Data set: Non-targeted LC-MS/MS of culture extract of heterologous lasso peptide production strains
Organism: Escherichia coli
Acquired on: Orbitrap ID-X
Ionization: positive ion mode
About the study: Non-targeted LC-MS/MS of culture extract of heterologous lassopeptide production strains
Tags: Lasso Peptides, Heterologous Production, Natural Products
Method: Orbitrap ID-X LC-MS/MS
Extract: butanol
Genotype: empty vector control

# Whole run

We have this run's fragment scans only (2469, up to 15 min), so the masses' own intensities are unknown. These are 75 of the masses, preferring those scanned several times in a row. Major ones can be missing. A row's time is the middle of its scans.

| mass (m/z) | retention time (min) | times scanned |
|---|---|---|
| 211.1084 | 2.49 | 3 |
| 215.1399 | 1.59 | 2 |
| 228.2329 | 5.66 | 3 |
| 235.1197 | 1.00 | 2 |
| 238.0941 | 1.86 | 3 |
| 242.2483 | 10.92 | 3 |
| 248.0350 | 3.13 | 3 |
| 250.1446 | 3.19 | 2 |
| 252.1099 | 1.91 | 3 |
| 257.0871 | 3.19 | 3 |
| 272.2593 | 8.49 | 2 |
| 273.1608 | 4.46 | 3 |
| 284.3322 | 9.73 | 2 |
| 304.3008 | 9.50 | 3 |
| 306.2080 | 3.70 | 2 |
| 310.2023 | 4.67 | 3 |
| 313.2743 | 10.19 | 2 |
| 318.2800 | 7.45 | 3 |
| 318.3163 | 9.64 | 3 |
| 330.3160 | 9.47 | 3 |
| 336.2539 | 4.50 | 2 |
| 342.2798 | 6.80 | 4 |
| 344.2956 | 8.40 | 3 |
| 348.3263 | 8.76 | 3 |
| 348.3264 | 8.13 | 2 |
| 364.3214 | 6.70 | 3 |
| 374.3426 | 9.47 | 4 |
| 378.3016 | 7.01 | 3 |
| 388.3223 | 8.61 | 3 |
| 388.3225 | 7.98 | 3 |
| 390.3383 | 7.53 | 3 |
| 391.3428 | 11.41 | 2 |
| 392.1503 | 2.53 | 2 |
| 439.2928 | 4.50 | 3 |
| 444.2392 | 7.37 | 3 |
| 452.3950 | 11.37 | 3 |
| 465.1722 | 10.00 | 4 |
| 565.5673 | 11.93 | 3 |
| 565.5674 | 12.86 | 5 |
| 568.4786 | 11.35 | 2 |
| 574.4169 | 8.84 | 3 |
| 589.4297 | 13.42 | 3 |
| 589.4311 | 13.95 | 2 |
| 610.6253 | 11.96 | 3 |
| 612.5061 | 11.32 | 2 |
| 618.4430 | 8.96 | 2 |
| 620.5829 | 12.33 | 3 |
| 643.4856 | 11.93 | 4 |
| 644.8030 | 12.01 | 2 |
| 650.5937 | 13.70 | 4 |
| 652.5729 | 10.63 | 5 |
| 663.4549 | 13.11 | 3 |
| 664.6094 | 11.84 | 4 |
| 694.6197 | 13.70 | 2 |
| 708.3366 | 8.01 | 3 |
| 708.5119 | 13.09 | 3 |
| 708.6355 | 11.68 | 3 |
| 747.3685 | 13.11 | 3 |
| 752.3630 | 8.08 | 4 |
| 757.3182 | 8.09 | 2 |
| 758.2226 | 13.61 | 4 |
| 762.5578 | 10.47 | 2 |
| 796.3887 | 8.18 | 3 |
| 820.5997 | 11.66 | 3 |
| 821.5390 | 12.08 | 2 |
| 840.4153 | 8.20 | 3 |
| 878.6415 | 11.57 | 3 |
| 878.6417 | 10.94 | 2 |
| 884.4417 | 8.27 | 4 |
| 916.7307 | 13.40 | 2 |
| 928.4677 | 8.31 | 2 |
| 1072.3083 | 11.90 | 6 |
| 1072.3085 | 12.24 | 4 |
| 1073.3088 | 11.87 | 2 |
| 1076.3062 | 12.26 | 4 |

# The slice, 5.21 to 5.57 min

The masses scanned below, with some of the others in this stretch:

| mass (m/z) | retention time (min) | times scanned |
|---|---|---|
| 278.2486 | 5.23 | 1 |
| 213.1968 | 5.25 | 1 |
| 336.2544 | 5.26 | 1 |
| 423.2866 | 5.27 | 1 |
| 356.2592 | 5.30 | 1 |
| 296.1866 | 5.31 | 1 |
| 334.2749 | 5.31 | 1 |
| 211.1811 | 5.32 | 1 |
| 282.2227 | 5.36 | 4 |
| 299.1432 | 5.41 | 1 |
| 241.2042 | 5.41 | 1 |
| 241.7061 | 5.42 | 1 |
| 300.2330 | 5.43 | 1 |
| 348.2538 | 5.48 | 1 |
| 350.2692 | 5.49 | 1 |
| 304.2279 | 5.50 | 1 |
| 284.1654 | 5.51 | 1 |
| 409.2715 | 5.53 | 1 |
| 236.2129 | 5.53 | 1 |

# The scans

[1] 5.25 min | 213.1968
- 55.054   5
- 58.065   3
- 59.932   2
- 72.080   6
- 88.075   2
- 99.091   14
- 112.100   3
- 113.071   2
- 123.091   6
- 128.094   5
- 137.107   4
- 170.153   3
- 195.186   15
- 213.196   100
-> Ion C12H25N2O+, likely [M+H]+ of C12H24N2O; structure open. Confidence 0.72.
Peaks: 213.196: C12H25N2O+ precursor | 195.186: C12H23N2+ (loss of H2O) | 170.153: C10H20NO+ (loss of C2H5N) | 113.071: C5H9N2O+ | 99.091: C5H11N2+ | 88.075: C4H10NO+ | 72.080: C4H10N+ | 58.065: C3H8N+ | 55.054: C4H7+

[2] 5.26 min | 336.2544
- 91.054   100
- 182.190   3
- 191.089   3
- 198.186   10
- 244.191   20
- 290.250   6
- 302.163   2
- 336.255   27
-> Composition C20H34NO3+; not identified further. Confidence 1.00.
Peaks: 336.255: C20H34NO3+ precursor | 244.191: C13H26NO3+ (loss of C7H8) | 198.186: C12H24NO+ | 91.054: C7H7+

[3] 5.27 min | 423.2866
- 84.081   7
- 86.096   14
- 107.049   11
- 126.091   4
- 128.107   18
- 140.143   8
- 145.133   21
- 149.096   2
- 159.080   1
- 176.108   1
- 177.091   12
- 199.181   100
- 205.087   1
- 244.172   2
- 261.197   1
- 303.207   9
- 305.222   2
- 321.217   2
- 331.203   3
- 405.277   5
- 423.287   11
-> Composition C23H39N2O5+; not identified further. Confidence 0.97.
Peaks: 423.287: C23H39N2O5+ precursor | 303.207: C18H27N2O2+ | 199.181: C11H23N2O+ | 177.091: C11H13O2+ | 145.133: C7H17N2O+ | 140.143: C9H18N+ | 128.107: C7H14NO+ | 107.049: C7H7O+ | 86.096: C5H12N+ | 84.081: C5H10N+

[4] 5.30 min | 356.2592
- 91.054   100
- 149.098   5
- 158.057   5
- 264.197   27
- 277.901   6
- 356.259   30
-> Composition C23H34NO2+; not identified further. Confidence 0.96.
Peaks: 356.259: C23H34NO2+ precursor | 91.054: C7H7+

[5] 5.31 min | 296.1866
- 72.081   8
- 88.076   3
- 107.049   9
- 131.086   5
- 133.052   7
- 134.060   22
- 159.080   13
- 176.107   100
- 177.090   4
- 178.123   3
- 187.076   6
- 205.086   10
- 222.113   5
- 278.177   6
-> Ion C16H26NO4+, likely [M+H]+ of C16H25NO4; structure open. Confidence 0.96.
Peaks: 222.113: C12H16NO3+ (loss of C4H10O) | 177.090: C11H13O2+ | 176.107: C11H14NO+ | 159.080: C11H11O+ | 134.060: C8H8NO+ | 131.086: C10H11+ | 107.049: C7H7O+ | 72.081: C4H10N+

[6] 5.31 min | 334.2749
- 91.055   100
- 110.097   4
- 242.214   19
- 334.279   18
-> Ion C21H36NO2+, likely [M]+ of C21H36NO2; structure open. Confidence 0.77.
Structure candidates, most likely first: 0.40 benzyl-(2-decoxy-2-oxoethyl)-dimethylazanium, CCCCCCCCCCOC(=O)C[N+](C)(C)Cc1ccccc1 as [M]+ | 0.21 benzyl N-tridecylcarbamate, CCCCCCCCCCCCCNC(=O)OCc1ccccc1 as [M+H]+ | 0.05 benzyl-dimethyl-(3-nonoxy-3-oxopropyl)azanium, CCCCCCCCCOC(=O)CC[N+](C)(C)Cc1ccccc1 as [M]+ | 0.34 not listed
Peaks: 110.097: C7H12N+ | 91.055: C7H7+

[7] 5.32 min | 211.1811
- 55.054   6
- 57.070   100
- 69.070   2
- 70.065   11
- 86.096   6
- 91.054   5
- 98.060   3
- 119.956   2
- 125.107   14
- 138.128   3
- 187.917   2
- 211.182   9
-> Ion C12H23N2O+, likely [M+H]+ of C12H22N2O; structure open. Confidence 0.90.
Peaks: 211.182: C12H23N2O+ precursor | 125.107: C7H13N2+ (loss of C5H10O) | 91.054: C7H7+ | 86.096: C5H12N+ | 70.065: C4H8N+ | 57.070: C4H9+ | 55.054: C4H7+

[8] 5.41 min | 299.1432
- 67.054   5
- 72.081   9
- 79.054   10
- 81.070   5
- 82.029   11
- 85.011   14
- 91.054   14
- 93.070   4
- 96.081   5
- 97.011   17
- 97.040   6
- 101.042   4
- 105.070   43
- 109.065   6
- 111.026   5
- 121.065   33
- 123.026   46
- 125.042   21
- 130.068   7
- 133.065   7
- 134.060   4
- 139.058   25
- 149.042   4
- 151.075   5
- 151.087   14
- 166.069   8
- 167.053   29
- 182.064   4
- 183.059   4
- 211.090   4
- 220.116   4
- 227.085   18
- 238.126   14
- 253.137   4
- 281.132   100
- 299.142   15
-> Ion C14H23N2O3S+, likely [M+H]+ of C14H22N2O3S; structure open. Confidence 0.85.
Peaks: 299.142: C14H23N2O3S+ precursor | 281.132: C14H21N2O2S+ (loss of H2O) | 253.137: C13H21N2OS+ (loss of CH2O2) | 238.126: C13H20NOS+ (loss of CH3NO2) | 227.085: C10H15N2O2S+ (loss of C4H8O) | 182.064: C9H12NOS+ | 167.053: C9H11OS+ | 166.069: C9H12NS+ | 151.087: C8H11N2O+ | 151.075: C9H11O2+ | 149.042: C9H9S+ | 139.058: C8H11S+ | 134.060: C8H8NO+ | 133.065: C9H9O+ | 130.068: C6H12NS+ | 125.042: C7H9S+ | 123.026: C7H7S+ | 121.065: C8H9O+ | 111.026: C6H7S+ | 109.065: C7H9O+ | 105.070: C8H9+ | 97.040: C4H5N2O+ | 97.011: C5H5S+ | 96.081: C6H10N+ | 91.054: C7H7+ | 85.011: C4H5S+ | 82.029: C4H4NO+ | 81.070: C6H9+ | 79.054: C6H7+ | 72.081: C4H10N+ | 67.054: C5H7+

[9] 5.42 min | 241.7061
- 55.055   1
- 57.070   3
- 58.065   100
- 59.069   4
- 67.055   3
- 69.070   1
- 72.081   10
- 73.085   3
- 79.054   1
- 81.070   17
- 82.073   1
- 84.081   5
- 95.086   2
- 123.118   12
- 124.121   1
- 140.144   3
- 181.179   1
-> Not annotated.

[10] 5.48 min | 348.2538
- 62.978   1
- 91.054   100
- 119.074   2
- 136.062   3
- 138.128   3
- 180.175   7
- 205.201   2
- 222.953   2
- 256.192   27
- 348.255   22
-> Ion C21H34NO3+, likely [M]+ of C21H34NO3; structure open. Confidence 0.91.
Peaks: 348.255: C21H34NO3+ precursor | 180.175: C12H22N+ | 91.054: C7H7+

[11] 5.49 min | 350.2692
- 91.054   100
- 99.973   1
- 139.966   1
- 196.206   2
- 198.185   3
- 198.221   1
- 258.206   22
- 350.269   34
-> Composition C21H36NO3+; not identified further. Confidence 1.00.
Peaks: 350.269: C21H36NO3+ precursor | 258.206: C14H28NO3+ (loss of C7H8) | 91.054: C7H7+

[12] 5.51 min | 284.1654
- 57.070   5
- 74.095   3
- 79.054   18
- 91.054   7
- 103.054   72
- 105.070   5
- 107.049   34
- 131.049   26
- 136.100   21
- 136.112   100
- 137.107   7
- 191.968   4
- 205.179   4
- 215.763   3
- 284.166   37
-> Composition C18H22NO2+; not identified further. Confidence 1.00.
Peaks: 284.166: C18H22NO2+ precursor | 136.112: C9H14N+ | 131.049: C9H7O+ | 107.049: C7H7O+ | 105.070: C8H9+ | 103.054: C8H7+ | 91.054: C7H7+ | 79.054: C6H7+ | 57.070: C4H9+

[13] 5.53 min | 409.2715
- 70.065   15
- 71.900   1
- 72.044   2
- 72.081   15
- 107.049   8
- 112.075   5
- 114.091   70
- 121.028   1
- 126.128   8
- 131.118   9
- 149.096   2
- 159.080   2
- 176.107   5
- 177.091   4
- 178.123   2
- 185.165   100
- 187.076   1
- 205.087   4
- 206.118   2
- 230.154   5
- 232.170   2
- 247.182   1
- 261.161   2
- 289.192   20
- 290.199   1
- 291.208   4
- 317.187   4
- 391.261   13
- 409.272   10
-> Small ions: 131.118 C6H15N2O+, 126.128 C8H16N+, 114.091 C6H12NO+, 107.049 C7H7O+, 72.081 C4H10N+, 70.065 C4H8N+. Commonly read as 70.065 (proline immonium), though other structures fit. Ranked ion formulas (unconfirmed): C22H37N2O5+, score 0.44.

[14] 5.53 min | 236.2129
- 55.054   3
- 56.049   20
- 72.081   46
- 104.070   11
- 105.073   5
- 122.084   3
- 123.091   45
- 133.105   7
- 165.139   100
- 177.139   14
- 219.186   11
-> Ion C14H26N3+, likely [M+H]+ of C14H25N3; structure open. Confidence 0.94.
Peaks: 219.186: C14H23N2+ (loss of NH3) | 177.139: C11H17N2+ (loss of C3H9N) | 165.139: C10H17N2+ (loss of C4H9N) | 123.091: C7H11N2+ | 72.081: C4H10N+ | 56.049: C3H6N+

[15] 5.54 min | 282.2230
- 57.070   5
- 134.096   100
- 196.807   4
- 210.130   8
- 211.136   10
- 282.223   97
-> Composition C20H28N+; not identified further. Confidence 1.00.
Structure candidates for C20H27N [M+H]+, most likely first: 0.14 N-phenyl-4-(2,4,4-trimethylpentan-2-yl)aniline, CC(C)(C)CC(C)(C)c1ccc(Nc2ccccc2)cc1 | 0.86 not listed
Peaks: 282.223: C20H28N+ precursor | 211.136: C15H17N+• | 134.096: C9H12N+ | 57.070: C4H9+

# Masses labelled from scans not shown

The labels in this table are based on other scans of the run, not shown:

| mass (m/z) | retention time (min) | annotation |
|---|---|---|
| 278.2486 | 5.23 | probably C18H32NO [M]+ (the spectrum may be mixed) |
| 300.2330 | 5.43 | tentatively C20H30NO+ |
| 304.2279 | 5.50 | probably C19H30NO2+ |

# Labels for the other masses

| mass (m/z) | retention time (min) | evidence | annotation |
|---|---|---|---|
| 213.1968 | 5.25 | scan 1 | probably C12H24N2O [M+H]+ |
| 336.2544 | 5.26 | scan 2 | C20H34NO3+ |
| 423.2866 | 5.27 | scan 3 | C23H39N2O5+ |
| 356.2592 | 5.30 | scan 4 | C23H34NO2+ |
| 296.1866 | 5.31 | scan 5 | probably C16H25NO4 [M+H]+ |
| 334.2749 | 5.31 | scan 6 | probably C21H36NO2 [M]+ |
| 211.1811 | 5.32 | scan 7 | probably C12H22N2O [M+H]+ |
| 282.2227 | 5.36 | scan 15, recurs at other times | C20H28N+ (perhaps background, or a peak's tail) |
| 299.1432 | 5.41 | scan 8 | probably C14H22N2O3S [M+H]+ |
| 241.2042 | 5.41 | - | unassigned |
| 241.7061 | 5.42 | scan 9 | unassigned |
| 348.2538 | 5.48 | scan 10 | probably C21H34NO3 [M]+ |
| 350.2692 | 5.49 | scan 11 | C21H36NO3+ |
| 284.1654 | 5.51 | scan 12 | C18H22NO2+ |
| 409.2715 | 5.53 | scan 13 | unassigned |
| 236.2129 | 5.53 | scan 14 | probably C14H25N3 [M+H]+ |